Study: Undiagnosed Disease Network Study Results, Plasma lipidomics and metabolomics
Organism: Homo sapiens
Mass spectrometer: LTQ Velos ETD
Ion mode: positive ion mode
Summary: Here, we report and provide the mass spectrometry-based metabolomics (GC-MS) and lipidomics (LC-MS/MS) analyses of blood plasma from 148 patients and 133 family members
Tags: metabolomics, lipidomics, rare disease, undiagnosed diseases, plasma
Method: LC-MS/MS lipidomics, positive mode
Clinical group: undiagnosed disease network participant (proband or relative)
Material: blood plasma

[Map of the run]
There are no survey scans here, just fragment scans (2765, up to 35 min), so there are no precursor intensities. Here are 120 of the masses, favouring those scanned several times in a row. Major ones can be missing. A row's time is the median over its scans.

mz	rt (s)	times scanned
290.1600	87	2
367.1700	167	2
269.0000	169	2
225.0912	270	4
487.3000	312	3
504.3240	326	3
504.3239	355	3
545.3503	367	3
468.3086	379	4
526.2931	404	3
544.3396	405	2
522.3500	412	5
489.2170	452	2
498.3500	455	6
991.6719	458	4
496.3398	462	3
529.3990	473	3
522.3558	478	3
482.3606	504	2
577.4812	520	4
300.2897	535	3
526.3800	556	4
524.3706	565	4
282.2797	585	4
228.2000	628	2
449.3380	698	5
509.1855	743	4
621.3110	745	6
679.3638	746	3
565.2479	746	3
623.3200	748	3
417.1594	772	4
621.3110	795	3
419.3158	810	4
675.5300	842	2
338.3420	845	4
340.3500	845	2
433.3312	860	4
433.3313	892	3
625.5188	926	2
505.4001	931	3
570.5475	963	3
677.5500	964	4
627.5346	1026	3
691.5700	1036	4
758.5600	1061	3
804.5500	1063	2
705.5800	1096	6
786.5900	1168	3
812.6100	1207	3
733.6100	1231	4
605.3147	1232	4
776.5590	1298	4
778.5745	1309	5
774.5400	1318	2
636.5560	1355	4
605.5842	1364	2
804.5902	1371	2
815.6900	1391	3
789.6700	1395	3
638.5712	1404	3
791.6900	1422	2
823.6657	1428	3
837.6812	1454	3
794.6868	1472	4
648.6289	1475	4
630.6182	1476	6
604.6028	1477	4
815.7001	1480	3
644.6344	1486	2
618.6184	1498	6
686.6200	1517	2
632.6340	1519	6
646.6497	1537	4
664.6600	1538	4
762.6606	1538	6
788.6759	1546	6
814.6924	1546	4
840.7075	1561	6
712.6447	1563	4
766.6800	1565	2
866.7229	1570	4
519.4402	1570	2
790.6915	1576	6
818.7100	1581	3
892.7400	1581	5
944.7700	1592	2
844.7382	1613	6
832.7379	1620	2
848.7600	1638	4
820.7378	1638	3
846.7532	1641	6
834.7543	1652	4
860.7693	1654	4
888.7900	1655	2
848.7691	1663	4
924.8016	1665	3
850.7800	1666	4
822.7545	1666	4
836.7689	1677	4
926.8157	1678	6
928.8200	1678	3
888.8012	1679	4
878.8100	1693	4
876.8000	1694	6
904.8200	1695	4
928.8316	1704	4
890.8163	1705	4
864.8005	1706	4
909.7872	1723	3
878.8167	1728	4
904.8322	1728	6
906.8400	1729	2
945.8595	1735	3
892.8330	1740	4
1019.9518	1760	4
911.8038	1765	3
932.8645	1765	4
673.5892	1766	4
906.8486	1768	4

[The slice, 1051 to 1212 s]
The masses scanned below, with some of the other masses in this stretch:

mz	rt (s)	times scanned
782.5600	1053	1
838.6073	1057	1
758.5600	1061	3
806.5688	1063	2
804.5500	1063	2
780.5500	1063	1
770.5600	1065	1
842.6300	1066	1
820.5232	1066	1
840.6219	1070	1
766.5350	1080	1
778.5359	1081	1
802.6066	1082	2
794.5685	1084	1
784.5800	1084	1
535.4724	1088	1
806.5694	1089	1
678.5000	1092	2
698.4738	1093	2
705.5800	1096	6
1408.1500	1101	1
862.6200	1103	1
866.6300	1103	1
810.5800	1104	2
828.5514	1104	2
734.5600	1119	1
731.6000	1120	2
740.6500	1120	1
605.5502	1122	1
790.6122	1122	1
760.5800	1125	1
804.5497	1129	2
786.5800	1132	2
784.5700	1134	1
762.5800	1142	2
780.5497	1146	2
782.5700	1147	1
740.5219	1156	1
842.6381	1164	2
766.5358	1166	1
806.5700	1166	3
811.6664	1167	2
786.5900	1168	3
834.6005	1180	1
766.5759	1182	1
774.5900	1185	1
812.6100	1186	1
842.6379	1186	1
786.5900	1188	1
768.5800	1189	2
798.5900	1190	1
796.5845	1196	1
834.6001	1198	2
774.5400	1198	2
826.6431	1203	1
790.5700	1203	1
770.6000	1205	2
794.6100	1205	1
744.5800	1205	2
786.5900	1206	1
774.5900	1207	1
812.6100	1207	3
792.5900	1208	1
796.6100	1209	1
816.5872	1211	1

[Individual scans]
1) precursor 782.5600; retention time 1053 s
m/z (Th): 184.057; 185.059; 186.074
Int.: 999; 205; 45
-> Best ion formula, uncertain: C44H79NO8P+. The selected precursor is its M+2 isotope peak.

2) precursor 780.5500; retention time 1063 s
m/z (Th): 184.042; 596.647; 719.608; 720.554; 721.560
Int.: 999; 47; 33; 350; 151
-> Best ion formula, uncertain: C44H79NO8P+. This scan alone may not settle the call. Some main peaks are unassigned, so the spectrum may be mixed.

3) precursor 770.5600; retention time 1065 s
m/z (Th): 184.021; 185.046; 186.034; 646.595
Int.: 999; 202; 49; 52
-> Best ion formula, uncertain: C43H79NO8P+. The selected precursor is its M+2 isotope peak.

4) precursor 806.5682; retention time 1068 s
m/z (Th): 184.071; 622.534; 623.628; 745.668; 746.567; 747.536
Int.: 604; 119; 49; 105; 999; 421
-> Best ion formula, uncertain: C46H81NO8P+.

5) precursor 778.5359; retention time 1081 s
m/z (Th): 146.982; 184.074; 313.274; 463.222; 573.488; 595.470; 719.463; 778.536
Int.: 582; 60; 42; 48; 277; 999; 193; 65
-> Best ion formula, uncertain: C42H78NNaO8P+. (p = 0.51).
Peaks:
  778.536 C42H78NNaO8P+ precursor
  719.463 C39H69NaO8P+ loss of C3H9N
  463.222 C23H37NaO6P+
  313.274 C19H37O3+
  146.982 C2H5NaO4P+

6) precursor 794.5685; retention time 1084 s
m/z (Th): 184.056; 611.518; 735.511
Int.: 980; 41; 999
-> Best ion formula, uncertain: C45H81NO8P+.

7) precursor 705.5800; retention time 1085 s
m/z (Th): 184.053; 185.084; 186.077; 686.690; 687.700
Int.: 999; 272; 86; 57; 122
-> Best ion formula, uncertain: C40H82O7P+. This scan alone may not settle the call.

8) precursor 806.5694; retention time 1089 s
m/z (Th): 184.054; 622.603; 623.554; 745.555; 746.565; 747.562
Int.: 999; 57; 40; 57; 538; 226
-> Best ion formula, uncertain: C46H81NO8P+. This scan alone may not settle the call. Some main peaks are unassigned, so the spectrum may be mixed.

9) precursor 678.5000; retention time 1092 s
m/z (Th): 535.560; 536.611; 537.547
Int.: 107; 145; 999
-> Likely inorganic or metal-containing ion. This scan alone may not settle the call. (p = 0.77)

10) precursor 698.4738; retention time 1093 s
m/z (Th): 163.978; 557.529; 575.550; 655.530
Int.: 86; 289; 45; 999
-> Ion formula C36H70NNaO8P+; adduct and structure open. This scan alone may not settle the call. Some main peaks are unassigned, so the spectrum may be mixed.

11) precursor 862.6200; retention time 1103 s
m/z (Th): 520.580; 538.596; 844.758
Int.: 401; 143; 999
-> Best ion formula, uncertain: C46H88NO13+. This scan alone may not settle the call. Some main peaks are unassigned, so the spectrum may be mixed.

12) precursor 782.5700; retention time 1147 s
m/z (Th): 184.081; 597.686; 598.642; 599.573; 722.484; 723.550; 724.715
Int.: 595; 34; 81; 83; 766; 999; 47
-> Ion formula C44H81NO8P+; adduct and structure open. This scan alone may not settle the call.

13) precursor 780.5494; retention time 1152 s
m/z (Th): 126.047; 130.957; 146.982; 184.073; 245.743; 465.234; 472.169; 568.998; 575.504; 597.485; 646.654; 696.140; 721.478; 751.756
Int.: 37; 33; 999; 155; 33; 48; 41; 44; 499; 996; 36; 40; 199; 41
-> Likely formula C42H80NO8P ([M+Na]+, ion C42H80NNaO8P+). (p = 0.82). Class: Glycerophospholipids.
Peaks:
  721.478 C39H71NaO8P+ loss of C3H9N
  575.504 C37H67O4+
  146.982 C2H5NaO4P+

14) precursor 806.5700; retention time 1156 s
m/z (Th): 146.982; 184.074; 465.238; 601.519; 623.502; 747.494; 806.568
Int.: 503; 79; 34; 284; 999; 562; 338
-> Likely the lipid PC 36:3 (C44H82NO8P, [M+Na]+). (p = 0.84).
Peaks:
  806.568 C44H82NNaO8P+ precursor
  747.494 C41H73NaO8P+ loss of C3H9N
  146.982 C2H5NaO4P+

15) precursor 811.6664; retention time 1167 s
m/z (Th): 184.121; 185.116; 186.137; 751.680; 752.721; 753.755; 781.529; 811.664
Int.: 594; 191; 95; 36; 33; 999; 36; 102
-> Best ion formula, uncertain: C47H92N2O6P+. This scan alone may not settle the call.

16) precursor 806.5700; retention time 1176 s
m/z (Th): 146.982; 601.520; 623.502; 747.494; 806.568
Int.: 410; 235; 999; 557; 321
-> Likely the lipid PC 36:3 (C44H82NO8P, [M+Na]+). (p = 0.83).
Peaks:
  806.568 C44H82NNaO8P+ precursor
  747.494 C41H73NaO8P+ loss of C3H9N
  146.982 C2H5NaO4P+

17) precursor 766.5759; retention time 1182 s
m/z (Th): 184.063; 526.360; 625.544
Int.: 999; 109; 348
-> Best ion formula, uncertain: C44H81NO7P+. This scan alone may not settle the call.

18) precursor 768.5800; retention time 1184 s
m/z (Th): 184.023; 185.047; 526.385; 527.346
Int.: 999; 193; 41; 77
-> Best ion formula, uncertain: C44H81NO7P+. The selected precursor is its M+2 isotope peak.

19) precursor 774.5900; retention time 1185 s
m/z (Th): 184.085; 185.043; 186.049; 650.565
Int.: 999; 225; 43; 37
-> Best ion formula, uncertain: C46H80NO8+. This scan alone may not settle the call. Some main peaks are unassigned, so the spectrum may be mixed.

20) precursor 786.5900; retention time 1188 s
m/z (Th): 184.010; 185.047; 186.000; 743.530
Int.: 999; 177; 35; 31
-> Best ion formula, uncertain: C44H83NO8P+. The selected precursor is its M+2 isotope peak.

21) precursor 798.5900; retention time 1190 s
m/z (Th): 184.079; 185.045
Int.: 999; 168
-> Best ion formula, uncertain: C45H83NO8P+. The selected precursor is its M+2 isotope peak.

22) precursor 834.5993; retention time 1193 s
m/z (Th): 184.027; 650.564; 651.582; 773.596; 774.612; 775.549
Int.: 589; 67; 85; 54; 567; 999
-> Best ion formula, uncertain: C48H85NO8P+. This scan alone may not settle the call.

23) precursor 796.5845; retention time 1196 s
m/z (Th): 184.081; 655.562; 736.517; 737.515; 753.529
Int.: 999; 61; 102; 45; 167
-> Best ion formula, uncertain: C45H83NO8P+. This scan alone may not settle the call.

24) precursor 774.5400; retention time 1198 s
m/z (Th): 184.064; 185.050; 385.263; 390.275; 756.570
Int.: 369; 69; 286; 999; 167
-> Best ion formula, uncertain: C45H77NO7P+.

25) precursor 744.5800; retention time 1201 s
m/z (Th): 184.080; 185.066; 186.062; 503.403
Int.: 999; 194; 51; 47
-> Best ion formula, uncertain: C42H81NO7P+. The selected precursor is its M+2 isotope peak.

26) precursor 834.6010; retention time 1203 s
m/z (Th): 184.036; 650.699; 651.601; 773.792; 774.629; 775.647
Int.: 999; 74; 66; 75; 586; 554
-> Best ion formula, uncertain: C48H85NO8P+.

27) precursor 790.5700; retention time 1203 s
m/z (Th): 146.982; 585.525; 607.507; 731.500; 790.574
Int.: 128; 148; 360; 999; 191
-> Likely formula C44H82NO7P ([M+Na]+, ion C44H82NNaO7P+). (p = 0.77). Class: Glycerophospholipids.
Peaks:
  790.574 C44H82NNaO7P+ precursor
  731.500 C41H73NaO7P+ loss of C3H9N
  146.982 C2H5NaO4P+

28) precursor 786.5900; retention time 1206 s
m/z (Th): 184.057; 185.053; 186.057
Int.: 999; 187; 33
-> Best ion formula, uncertain: C44H83NO8P+. The selected precursor is its M+2 isotope peak.

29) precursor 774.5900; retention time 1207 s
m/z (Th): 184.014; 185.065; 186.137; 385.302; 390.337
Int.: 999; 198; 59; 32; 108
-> Best ion formula, uncertain: C46H80NO8+. This scan alone may not settle the call.

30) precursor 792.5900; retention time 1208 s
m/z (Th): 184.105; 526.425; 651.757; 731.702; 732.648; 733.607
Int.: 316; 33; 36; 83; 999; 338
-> Best ion formula, uncertain: C46H83NO7P+. This scan alone may not settle the call. Some main peaks are unassigned, so the spectrum may be mixed.

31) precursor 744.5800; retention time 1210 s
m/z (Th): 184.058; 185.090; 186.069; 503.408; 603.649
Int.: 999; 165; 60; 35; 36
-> Best ion formula, uncertain: C42H81NO7P+. The selected precursor is its M+2 isotope peak.

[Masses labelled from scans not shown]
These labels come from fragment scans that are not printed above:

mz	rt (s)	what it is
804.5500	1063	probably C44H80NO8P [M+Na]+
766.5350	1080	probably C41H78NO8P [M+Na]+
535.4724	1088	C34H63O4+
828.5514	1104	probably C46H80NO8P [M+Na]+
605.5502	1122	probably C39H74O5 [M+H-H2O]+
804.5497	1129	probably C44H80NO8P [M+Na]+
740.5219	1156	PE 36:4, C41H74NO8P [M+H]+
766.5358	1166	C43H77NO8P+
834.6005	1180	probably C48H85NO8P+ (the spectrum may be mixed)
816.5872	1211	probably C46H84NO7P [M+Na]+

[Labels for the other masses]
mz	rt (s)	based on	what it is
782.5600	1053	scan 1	perhaps an isotope peak of C44H79NO8P+
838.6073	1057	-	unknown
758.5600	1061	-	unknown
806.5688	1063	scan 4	tentatively C46H81NO8P+
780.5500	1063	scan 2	tentatively C44H79NO8P+ (the spectrum may be mixed)
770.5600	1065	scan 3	perhaps an isotope peak of C43H79NO8P+
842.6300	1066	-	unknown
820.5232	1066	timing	probably [M+K]+ of the molecule that gives 804.5500 (C44H80NO8P)
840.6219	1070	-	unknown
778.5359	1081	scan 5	tentatively C42H78NNaO8P+
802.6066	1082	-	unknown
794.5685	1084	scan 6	tentatively C45H81NO8P+
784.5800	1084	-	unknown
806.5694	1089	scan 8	tentatively C46H81NO8P+ (the spectrum may be mixed)
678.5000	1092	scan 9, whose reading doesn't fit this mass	unknown
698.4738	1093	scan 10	probably C36H70NNaO8P+ (the spectrum may be mixed)
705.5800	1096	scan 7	tentatively C40H82O7P+
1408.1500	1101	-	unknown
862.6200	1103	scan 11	tentatively C46H88NO13+ (the spectrum may be mixed)
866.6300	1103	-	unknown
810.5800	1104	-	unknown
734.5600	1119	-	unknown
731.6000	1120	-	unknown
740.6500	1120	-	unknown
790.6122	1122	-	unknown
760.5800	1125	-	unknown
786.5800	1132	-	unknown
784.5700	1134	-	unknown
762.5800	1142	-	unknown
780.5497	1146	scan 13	probably C42H80NO8P [M+Na]+
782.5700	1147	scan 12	probably C44H81NO8P+
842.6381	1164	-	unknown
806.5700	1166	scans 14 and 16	likely PC 36:3, C44H82NO8P [M+Na]+
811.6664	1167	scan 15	tentatively C47H92N2O6P+
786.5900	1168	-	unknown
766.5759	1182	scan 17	tentatively C44H81NO7P+
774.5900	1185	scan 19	tentatively C46H80NO8+ (the spectrum may be mixed)
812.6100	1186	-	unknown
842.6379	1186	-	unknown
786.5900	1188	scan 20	perhaps an isotope peak of C44H83NO8P+
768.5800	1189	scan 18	perhaps an isotope peak of C44H81NO7P+
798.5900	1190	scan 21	perhaps an isotope peak of C45H83NO8P+
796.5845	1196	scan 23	tentatively C45H83NO8P+
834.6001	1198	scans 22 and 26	tentatively C48H85NO8P+
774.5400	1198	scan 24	tentatively C45H77NO7P+
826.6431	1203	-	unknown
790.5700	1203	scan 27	probably C44H82NO7P [M+Na]+
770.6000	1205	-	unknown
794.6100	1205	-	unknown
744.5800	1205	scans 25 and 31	perhaps an isotope peak of C42H81NO7P+
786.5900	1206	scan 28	perhaps an isotope peak of C44H83NO8P+
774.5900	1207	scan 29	tentatively C46H80NO8+
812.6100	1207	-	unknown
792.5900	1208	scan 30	tentatively C46H83NO7P+ (the spectrum may be mixed)
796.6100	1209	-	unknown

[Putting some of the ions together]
- At 1063 s, 2 masses probably come from one molecule, C44H80NO8P: 804.5500 [M+Na]+ and 820.5232 [M+K]+.